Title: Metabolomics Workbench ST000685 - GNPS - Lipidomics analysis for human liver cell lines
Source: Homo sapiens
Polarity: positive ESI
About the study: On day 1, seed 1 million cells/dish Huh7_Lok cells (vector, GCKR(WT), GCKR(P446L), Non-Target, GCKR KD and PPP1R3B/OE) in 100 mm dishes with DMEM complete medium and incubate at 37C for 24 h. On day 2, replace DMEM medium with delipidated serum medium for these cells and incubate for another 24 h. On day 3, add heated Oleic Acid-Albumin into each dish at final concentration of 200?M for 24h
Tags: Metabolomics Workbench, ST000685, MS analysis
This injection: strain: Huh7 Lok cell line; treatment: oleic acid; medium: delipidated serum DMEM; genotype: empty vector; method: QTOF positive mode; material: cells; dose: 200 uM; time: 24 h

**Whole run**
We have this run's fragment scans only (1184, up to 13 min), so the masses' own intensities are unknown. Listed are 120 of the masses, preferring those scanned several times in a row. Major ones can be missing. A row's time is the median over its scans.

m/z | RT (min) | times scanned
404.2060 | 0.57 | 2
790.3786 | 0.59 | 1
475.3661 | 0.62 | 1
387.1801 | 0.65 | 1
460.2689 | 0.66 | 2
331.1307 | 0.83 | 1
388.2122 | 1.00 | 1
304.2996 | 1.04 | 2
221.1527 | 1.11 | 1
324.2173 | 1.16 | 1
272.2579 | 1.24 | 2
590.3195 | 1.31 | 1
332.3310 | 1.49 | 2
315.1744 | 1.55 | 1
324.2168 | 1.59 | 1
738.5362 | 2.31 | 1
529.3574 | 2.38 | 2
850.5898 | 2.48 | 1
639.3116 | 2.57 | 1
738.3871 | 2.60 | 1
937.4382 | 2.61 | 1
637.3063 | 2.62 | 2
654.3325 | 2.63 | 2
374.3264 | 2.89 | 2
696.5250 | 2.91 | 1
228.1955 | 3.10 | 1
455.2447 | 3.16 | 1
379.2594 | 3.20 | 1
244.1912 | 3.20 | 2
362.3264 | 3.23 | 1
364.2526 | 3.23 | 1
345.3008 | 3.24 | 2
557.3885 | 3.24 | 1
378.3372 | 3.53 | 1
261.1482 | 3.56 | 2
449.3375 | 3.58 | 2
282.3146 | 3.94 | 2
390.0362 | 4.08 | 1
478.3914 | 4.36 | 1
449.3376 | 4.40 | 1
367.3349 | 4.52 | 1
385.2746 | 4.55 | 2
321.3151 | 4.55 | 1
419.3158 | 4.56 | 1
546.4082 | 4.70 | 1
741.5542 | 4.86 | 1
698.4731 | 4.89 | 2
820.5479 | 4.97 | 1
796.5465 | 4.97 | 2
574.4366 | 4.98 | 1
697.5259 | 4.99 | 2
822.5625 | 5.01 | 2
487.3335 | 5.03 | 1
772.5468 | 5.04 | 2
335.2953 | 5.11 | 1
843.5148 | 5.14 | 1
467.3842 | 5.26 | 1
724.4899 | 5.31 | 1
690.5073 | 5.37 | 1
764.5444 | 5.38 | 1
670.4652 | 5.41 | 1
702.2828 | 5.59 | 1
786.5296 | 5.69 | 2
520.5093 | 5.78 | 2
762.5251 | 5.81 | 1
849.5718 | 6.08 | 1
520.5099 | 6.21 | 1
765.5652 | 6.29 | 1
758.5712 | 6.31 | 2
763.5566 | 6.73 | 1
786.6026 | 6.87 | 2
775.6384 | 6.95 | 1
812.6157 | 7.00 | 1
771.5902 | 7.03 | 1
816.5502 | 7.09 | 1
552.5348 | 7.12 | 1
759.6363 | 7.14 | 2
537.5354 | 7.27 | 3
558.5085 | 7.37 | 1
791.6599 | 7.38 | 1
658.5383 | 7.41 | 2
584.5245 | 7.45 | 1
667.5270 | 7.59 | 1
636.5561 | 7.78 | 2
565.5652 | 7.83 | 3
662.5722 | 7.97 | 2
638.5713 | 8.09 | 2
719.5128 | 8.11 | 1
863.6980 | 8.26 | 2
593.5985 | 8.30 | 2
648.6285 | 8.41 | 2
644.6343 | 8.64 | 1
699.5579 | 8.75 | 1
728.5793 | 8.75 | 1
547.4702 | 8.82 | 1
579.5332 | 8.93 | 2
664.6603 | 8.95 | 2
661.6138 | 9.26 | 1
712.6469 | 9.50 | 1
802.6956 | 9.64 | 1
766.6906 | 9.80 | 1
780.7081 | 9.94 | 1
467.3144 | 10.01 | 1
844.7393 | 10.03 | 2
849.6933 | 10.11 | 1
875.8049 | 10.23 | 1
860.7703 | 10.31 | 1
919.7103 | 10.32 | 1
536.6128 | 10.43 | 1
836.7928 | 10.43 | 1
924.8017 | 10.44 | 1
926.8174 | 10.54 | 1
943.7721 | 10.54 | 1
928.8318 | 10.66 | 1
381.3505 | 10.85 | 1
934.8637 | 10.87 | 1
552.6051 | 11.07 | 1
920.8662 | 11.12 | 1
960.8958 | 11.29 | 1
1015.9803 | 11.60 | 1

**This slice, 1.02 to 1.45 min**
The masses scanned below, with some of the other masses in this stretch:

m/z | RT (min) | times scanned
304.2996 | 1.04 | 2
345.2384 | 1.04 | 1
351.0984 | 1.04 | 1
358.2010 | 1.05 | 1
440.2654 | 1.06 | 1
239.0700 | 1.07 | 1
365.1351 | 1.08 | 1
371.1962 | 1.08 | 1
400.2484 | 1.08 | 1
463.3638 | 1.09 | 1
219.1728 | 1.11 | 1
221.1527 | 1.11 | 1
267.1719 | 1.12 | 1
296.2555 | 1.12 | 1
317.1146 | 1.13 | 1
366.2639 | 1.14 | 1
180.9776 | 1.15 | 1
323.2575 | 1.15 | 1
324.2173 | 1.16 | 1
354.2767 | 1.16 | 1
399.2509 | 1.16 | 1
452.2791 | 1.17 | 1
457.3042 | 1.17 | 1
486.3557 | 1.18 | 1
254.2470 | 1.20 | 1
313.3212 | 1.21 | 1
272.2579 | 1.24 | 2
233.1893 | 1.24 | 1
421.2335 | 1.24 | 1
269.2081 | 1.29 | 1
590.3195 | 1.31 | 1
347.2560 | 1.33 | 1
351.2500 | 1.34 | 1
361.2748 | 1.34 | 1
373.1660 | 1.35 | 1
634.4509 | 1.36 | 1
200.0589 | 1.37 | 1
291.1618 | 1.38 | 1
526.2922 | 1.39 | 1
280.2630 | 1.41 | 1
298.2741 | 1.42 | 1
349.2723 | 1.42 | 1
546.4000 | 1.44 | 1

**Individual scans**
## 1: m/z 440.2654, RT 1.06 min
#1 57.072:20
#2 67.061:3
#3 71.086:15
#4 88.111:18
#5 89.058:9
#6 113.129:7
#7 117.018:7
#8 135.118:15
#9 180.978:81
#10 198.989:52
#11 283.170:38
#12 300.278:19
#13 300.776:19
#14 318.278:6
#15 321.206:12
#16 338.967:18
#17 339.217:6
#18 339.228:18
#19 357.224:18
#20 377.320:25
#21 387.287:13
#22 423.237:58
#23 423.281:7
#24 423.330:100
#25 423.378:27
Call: Losses from the precursor: NH3 to 423.237. By mass alone: 71.086 C5H11+. Formula: undetermined. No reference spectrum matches.

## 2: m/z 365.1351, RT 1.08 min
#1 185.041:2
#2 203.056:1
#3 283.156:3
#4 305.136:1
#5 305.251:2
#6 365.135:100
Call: Ion formula probably C20H22NaO5+. This ion alone may not settle the call.

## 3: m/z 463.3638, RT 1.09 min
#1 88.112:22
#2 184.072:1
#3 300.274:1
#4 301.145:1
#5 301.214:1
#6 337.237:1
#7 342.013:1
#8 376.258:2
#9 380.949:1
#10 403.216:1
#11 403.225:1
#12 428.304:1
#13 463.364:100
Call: By mass alone: 88.112 C5H14N+. Ranked ion formulas (unconfirmed): C26H47N4O3+ 0.21. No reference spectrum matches.

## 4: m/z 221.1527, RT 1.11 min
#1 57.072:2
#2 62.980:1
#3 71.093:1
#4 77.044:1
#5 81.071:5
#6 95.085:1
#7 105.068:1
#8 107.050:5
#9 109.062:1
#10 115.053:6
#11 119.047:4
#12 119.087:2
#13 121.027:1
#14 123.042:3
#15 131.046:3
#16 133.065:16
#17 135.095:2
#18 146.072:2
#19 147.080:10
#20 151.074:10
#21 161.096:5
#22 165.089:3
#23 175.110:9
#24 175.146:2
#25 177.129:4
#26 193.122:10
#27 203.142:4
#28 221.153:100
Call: C14H21O2+; most likely C14H20O2 as [M+H]+. No structure assigned. Likely class: Organooxygen compounds.
Fragment ions: 221.153: C14H21O2+ precursor; 203.142: C14H19O+; 193.122: C12H17O2+; 161.096: C11H13O+; 151.074: C9H11O2+; 147.080: C10H11O+; 133.065: C9H9O+; 121.027: C7H5O2+; 115.053: C9H7+; 107.050: C7H7O+; 95.085: C7H11+; 81.071: C6H9+

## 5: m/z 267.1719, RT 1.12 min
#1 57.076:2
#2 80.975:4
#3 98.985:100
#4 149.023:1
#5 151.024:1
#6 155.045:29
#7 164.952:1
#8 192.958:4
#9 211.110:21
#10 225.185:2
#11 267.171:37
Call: Losses from the precursor: C4H8 to 211.110. By mass alone: 155.045 C6H7N2O3+. Ranked ion formulas (unconfirmed): C12H28O4P+ 0.30. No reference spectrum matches.

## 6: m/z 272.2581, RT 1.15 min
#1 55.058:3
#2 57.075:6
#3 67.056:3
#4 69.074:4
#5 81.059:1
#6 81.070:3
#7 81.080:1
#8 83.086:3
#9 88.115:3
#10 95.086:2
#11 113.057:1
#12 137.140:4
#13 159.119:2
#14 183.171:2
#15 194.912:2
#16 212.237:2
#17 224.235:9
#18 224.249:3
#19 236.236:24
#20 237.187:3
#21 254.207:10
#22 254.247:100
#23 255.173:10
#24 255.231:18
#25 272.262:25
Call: C16H34NO2+; most likely C16H33NO2 as [M+H]+. No structure assigned.
Fragment ions: 255.231: C16H31O2+; 254.247: C16H32NO+; 236.236: C16H30N+

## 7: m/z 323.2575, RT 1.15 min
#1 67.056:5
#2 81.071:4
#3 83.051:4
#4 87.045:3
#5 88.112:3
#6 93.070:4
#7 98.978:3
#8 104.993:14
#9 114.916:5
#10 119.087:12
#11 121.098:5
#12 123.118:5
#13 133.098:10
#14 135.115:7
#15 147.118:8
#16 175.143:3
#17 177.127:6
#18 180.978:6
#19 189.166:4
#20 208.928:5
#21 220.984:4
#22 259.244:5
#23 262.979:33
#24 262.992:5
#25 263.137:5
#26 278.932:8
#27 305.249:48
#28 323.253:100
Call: By mass alone: 93.070 C7H9+, 88.112 C5H14N+, 87.045 C4H7O2+, 81.071 C6H9+. Formula: undetermined. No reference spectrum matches.

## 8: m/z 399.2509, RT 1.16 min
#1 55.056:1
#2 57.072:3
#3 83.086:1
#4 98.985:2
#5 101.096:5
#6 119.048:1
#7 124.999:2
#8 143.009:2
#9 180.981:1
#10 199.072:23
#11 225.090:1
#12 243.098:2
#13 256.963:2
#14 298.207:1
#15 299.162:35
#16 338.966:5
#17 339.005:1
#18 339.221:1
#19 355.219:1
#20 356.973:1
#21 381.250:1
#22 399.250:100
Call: [M+H]+, C18H39O7P, CCCCOCCOP(=O)(OCCOCCCC)OCCOCCCC, Tri(butoxyethyl)phosphate [level 2]. (Organic acids and derivatives / Organic phosphoric acids and derivatives).
Fragment ions: 399.250: C18H40O7P+ precursor; 299.162: C12H28O6P+ (*OP(=O)(OCCOCCCC)OCCOCCCC); 243.098: C8H20O6P+; 199.072: C6H16O5P+; 143.009: C2H8O5P+; 124.999: C2H6O4P+; 101.096: C6H13O+ (*CCOCCCC); 83.086: C6H11+

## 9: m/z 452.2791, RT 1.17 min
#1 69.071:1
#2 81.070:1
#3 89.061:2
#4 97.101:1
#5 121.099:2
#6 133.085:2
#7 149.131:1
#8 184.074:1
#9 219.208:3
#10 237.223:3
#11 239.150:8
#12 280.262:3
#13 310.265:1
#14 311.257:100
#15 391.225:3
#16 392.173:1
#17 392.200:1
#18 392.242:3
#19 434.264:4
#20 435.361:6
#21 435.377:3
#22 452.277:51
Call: lysophosphatidylethanolamine; LPE 16:1; C21H42NO7P; [M+H]+. Double-bond position and branching are not determined.
Fragment ions: 452.277: C21H43NO7P+ precursor; 434.264: C21H41NO6P+; 311.257: C19H35O3+

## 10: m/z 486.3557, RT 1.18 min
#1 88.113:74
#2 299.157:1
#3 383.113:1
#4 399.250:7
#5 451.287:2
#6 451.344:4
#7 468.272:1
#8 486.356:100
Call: By mass alone: 88.113 C5H14N+. Ranked ion formulas (unconfirmed): C30H48NO4+ 0.19. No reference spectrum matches.

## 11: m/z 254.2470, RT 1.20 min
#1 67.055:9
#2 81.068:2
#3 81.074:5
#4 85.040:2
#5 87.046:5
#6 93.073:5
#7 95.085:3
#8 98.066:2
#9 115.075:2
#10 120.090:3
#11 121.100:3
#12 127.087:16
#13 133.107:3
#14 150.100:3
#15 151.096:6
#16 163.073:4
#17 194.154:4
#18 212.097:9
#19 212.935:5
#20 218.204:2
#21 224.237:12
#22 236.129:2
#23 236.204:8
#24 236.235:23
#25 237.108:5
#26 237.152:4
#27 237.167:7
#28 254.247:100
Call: Ion formula probably C16H32NO+.

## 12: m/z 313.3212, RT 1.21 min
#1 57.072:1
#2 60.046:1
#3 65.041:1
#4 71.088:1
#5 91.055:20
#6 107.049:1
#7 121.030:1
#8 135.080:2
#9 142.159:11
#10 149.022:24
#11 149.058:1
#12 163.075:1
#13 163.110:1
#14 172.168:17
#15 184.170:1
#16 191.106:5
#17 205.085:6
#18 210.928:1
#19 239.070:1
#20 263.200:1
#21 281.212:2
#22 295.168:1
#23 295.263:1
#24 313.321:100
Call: C19H41N2O+; most likely C19H40N2O as [M+H]+. No structure assigned. Likely class: Carboxylic acids and derivatives.
Fragment ions: 313.321: C19H41N2O+ precursor; 172.168: C10H22NO+; 142.159: C9H20N+; 91.055: C7H7+

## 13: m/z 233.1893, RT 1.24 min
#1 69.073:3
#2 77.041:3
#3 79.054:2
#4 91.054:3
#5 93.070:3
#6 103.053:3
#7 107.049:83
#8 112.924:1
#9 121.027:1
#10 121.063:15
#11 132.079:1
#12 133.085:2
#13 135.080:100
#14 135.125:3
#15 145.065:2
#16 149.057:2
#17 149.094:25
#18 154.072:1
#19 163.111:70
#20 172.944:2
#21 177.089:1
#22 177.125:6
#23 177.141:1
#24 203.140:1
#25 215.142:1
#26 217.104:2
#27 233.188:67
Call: The ion is C16H25O+.
Fragment ions: 233.188: C16H25O+ precursor; 163.111: C11H15O+; 135.080: C9H11O+; 107.049: C7H7O+

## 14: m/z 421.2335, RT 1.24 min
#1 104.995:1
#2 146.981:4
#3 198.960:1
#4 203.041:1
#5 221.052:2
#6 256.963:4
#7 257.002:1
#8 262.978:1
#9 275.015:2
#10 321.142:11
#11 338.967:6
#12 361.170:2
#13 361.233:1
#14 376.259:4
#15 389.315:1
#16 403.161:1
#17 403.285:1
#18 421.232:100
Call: Appears at about the same time as scan 8, and together they fit one molecule, C18H39O7P, as [M+H]+ there and [M+Na]+ here. [M+Na]+ of C18H39O7P; probably Tri(butoxyethyl)phosphate, CCCCOCCOP(=O)(OCCOCCCC)OCCOCCCC or a near isomer.

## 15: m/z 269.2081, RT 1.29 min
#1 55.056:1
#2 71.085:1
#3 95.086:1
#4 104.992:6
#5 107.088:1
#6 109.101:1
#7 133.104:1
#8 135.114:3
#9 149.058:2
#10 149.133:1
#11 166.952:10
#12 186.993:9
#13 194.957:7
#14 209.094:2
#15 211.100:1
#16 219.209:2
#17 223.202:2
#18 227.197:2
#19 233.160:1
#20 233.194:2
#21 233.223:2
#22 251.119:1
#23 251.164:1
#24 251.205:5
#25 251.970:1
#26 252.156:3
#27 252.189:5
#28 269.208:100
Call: Losses from the precursor: C2H2O to 227.197, CH2O2 to 223.202. By mass alone: 71.085 C5H11+. Formula: undetermined. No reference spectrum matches.

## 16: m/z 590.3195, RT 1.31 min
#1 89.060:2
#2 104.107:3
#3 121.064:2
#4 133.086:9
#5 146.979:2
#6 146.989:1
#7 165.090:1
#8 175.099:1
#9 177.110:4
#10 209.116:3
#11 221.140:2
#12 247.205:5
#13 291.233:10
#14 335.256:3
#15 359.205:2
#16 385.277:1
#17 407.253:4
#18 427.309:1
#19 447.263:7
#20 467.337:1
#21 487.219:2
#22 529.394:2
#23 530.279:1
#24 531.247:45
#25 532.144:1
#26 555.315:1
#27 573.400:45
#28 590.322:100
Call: Likely the lipid LPC 22:6 (C30H50NO7P, [M+Na]+).
Fragment ions: 590.322: C30H50NNaO7P+ precursor; 531.247: C27H41NaO7P+; 291.233: C19H31O2+; 247.205: C17H27O+; 209.116: C12H17O3+; 121.064: C8H9O+; 104.107: C5H14NO+

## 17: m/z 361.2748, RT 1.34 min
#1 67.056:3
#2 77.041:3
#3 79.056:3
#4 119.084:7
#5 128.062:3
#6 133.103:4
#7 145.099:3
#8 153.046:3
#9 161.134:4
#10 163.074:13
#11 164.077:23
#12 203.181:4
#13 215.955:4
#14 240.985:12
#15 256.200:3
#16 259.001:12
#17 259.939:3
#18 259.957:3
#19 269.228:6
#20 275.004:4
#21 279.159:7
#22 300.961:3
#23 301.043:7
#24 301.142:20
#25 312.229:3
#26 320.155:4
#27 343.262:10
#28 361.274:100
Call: Losses from the precursor: H2O to 343.262. By mass alone: 119.084 C9H11+. Formula: undetermined. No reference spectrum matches.

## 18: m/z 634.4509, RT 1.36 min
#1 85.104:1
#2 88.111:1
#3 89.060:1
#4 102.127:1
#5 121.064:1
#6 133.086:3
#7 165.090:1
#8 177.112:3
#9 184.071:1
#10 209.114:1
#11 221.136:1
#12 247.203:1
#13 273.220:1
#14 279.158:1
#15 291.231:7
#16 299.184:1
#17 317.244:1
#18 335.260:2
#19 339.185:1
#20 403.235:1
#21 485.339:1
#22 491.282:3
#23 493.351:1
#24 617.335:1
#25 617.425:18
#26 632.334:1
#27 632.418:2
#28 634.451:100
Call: [M+NH4]+ of C33H60O10; best candidate, uncertain: Nonoxynol-9, CCCCCCCCCc1ccc(OCCOCCOCCOCCOCCOCCOCCOCCOCCO)cc1. Likely class: Phenol ethers.
Fragment ions: 634.451: C33H64NO10+ precursor; 617.425: C33H61O10+; 491.282: C24H43O10+; 335.260: C24H33N+•; 299.184: C16H27O5+; 291.231: C19H31O2+; 279.158: C16H23O4+; 177.112: C8H17O4+; 165.090: C10H13O2+; 133.086: C6H13O3+; 89.060: C4H9O2+
Ranked candidates for C33H60O10 [M+NH4]+: Nonoxynol-9, CCCCCCCCCc1ccc(OCCOCCOCCOCCOCCOCCOCCOCCOCCO)cc1 (0.63); CCC(C)CCC(CC)c1ccc(OCCOCCOCCOCCOCCOCCOCCOCCOCCO)cc1 (0.07); CCC(C)CC(C)(CC)c1ccc(OCCOCCOCCOCCOCCOCCOCCOCCOCCO)cc1 (0.06); CCCCCCC(C)(C)c1ccc(OCCOCCOCCOCCOCCOCCOCCOCCOCCO)cc1 (0.04); none of these (0.20)

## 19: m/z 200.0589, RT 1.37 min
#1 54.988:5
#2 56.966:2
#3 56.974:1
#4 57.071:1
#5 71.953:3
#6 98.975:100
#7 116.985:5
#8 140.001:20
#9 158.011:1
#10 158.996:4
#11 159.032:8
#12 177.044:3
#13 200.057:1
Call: Probably not a sample metabolite as such: calcium adduct ion, CaC7H14NO3+.

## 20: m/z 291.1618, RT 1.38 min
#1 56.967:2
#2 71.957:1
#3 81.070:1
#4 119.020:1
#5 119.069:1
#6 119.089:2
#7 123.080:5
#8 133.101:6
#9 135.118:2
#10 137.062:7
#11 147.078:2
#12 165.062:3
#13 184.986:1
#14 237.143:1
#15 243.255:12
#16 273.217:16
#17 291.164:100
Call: By mass alone: 133.101 C10H13+. Formula: undetermined. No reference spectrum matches.

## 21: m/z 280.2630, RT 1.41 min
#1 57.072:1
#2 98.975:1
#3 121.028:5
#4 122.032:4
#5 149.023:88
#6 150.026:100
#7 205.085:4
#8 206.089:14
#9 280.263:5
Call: Ion formula probably C18H34NO+. The call may need more than this one scan. Some main peaks are unassigned, so the spectrum may be mixed.

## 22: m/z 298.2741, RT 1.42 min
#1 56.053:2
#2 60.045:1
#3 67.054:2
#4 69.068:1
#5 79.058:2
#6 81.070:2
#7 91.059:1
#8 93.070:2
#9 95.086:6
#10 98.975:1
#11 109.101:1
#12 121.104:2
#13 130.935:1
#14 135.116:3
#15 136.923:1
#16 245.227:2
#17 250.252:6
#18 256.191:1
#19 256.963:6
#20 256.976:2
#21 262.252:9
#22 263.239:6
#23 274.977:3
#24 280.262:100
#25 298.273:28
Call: A weak lead: SPB 18:2;O2, C18H35NO2, [M+H]+.
Fragment ions: 298.273: C18H36NO2+ precursor; 280.262: C18H34NO+; 262.252: C18H32N+; 250.252: C17H32N+; 95.086: C7H11+

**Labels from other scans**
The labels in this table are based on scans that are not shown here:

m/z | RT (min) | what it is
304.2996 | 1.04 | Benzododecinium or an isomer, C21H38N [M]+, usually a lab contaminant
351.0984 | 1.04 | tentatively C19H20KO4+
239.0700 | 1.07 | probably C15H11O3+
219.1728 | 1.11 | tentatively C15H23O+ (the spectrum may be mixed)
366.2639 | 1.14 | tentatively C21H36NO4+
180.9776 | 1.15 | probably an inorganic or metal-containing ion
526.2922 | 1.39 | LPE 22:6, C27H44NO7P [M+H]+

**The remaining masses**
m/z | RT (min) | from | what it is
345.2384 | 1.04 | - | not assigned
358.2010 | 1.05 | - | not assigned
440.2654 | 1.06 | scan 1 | not assigned
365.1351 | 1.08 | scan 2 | tentatively C20H22NaO5+
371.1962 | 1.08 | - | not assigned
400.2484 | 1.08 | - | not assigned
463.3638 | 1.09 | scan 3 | not assigned
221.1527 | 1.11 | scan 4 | probably C14H20O2 [M+H]+
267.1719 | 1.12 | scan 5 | not assigned
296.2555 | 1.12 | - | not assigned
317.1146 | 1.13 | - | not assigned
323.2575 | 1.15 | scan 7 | not assigned
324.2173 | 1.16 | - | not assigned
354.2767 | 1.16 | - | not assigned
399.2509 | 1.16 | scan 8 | putatively Tri(butoxyethyl)phosphate, C18H39O7P [M+H]+, usually a lab contaminant
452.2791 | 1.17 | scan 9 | LPE 16:1, C21H42NO7P [M+H]+
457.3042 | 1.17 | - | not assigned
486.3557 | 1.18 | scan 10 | not assigned
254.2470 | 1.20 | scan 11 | tentatively C16H32NO+
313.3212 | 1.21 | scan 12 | probably C19H40N2O [M+H]+
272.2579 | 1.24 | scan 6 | probably C16H33NO2 [M+H]+
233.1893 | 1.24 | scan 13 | C16H25O+
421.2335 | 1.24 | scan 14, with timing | probably [M+Na]+ of the molecule that gives 399.2509 (putatively Tri(butoxyethyl)phosphate), usually a lab contaminant
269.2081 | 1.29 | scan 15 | not assigned
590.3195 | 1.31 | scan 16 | likely LPC 22:6, C30H50NO7P [M+Na]+
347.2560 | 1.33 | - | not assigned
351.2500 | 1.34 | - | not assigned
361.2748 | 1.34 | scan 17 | not assigned
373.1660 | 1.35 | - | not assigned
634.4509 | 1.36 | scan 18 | tentatively Nonoxynol-9, C33H60O10 [M+NH4]+, usually a lab contaminant
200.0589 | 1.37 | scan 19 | probably a calcium adduct ion
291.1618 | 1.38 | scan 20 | not assigned
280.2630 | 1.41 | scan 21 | tentatively C18H34NO+ (the spectrum may be mixed)
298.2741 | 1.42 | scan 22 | tentatively SPB 18:2;O2, C18H35NO2 [M+H]+
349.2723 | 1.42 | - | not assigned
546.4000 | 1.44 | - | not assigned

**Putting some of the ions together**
- At 1.16 min, 2 masses probably come from one molecule, putatively Tri(butoxyethyl)phosphate (C18H39O7P), usually a lab contaminant: 399.2509 [M+H]+ and 421.2335 [M+Na]+.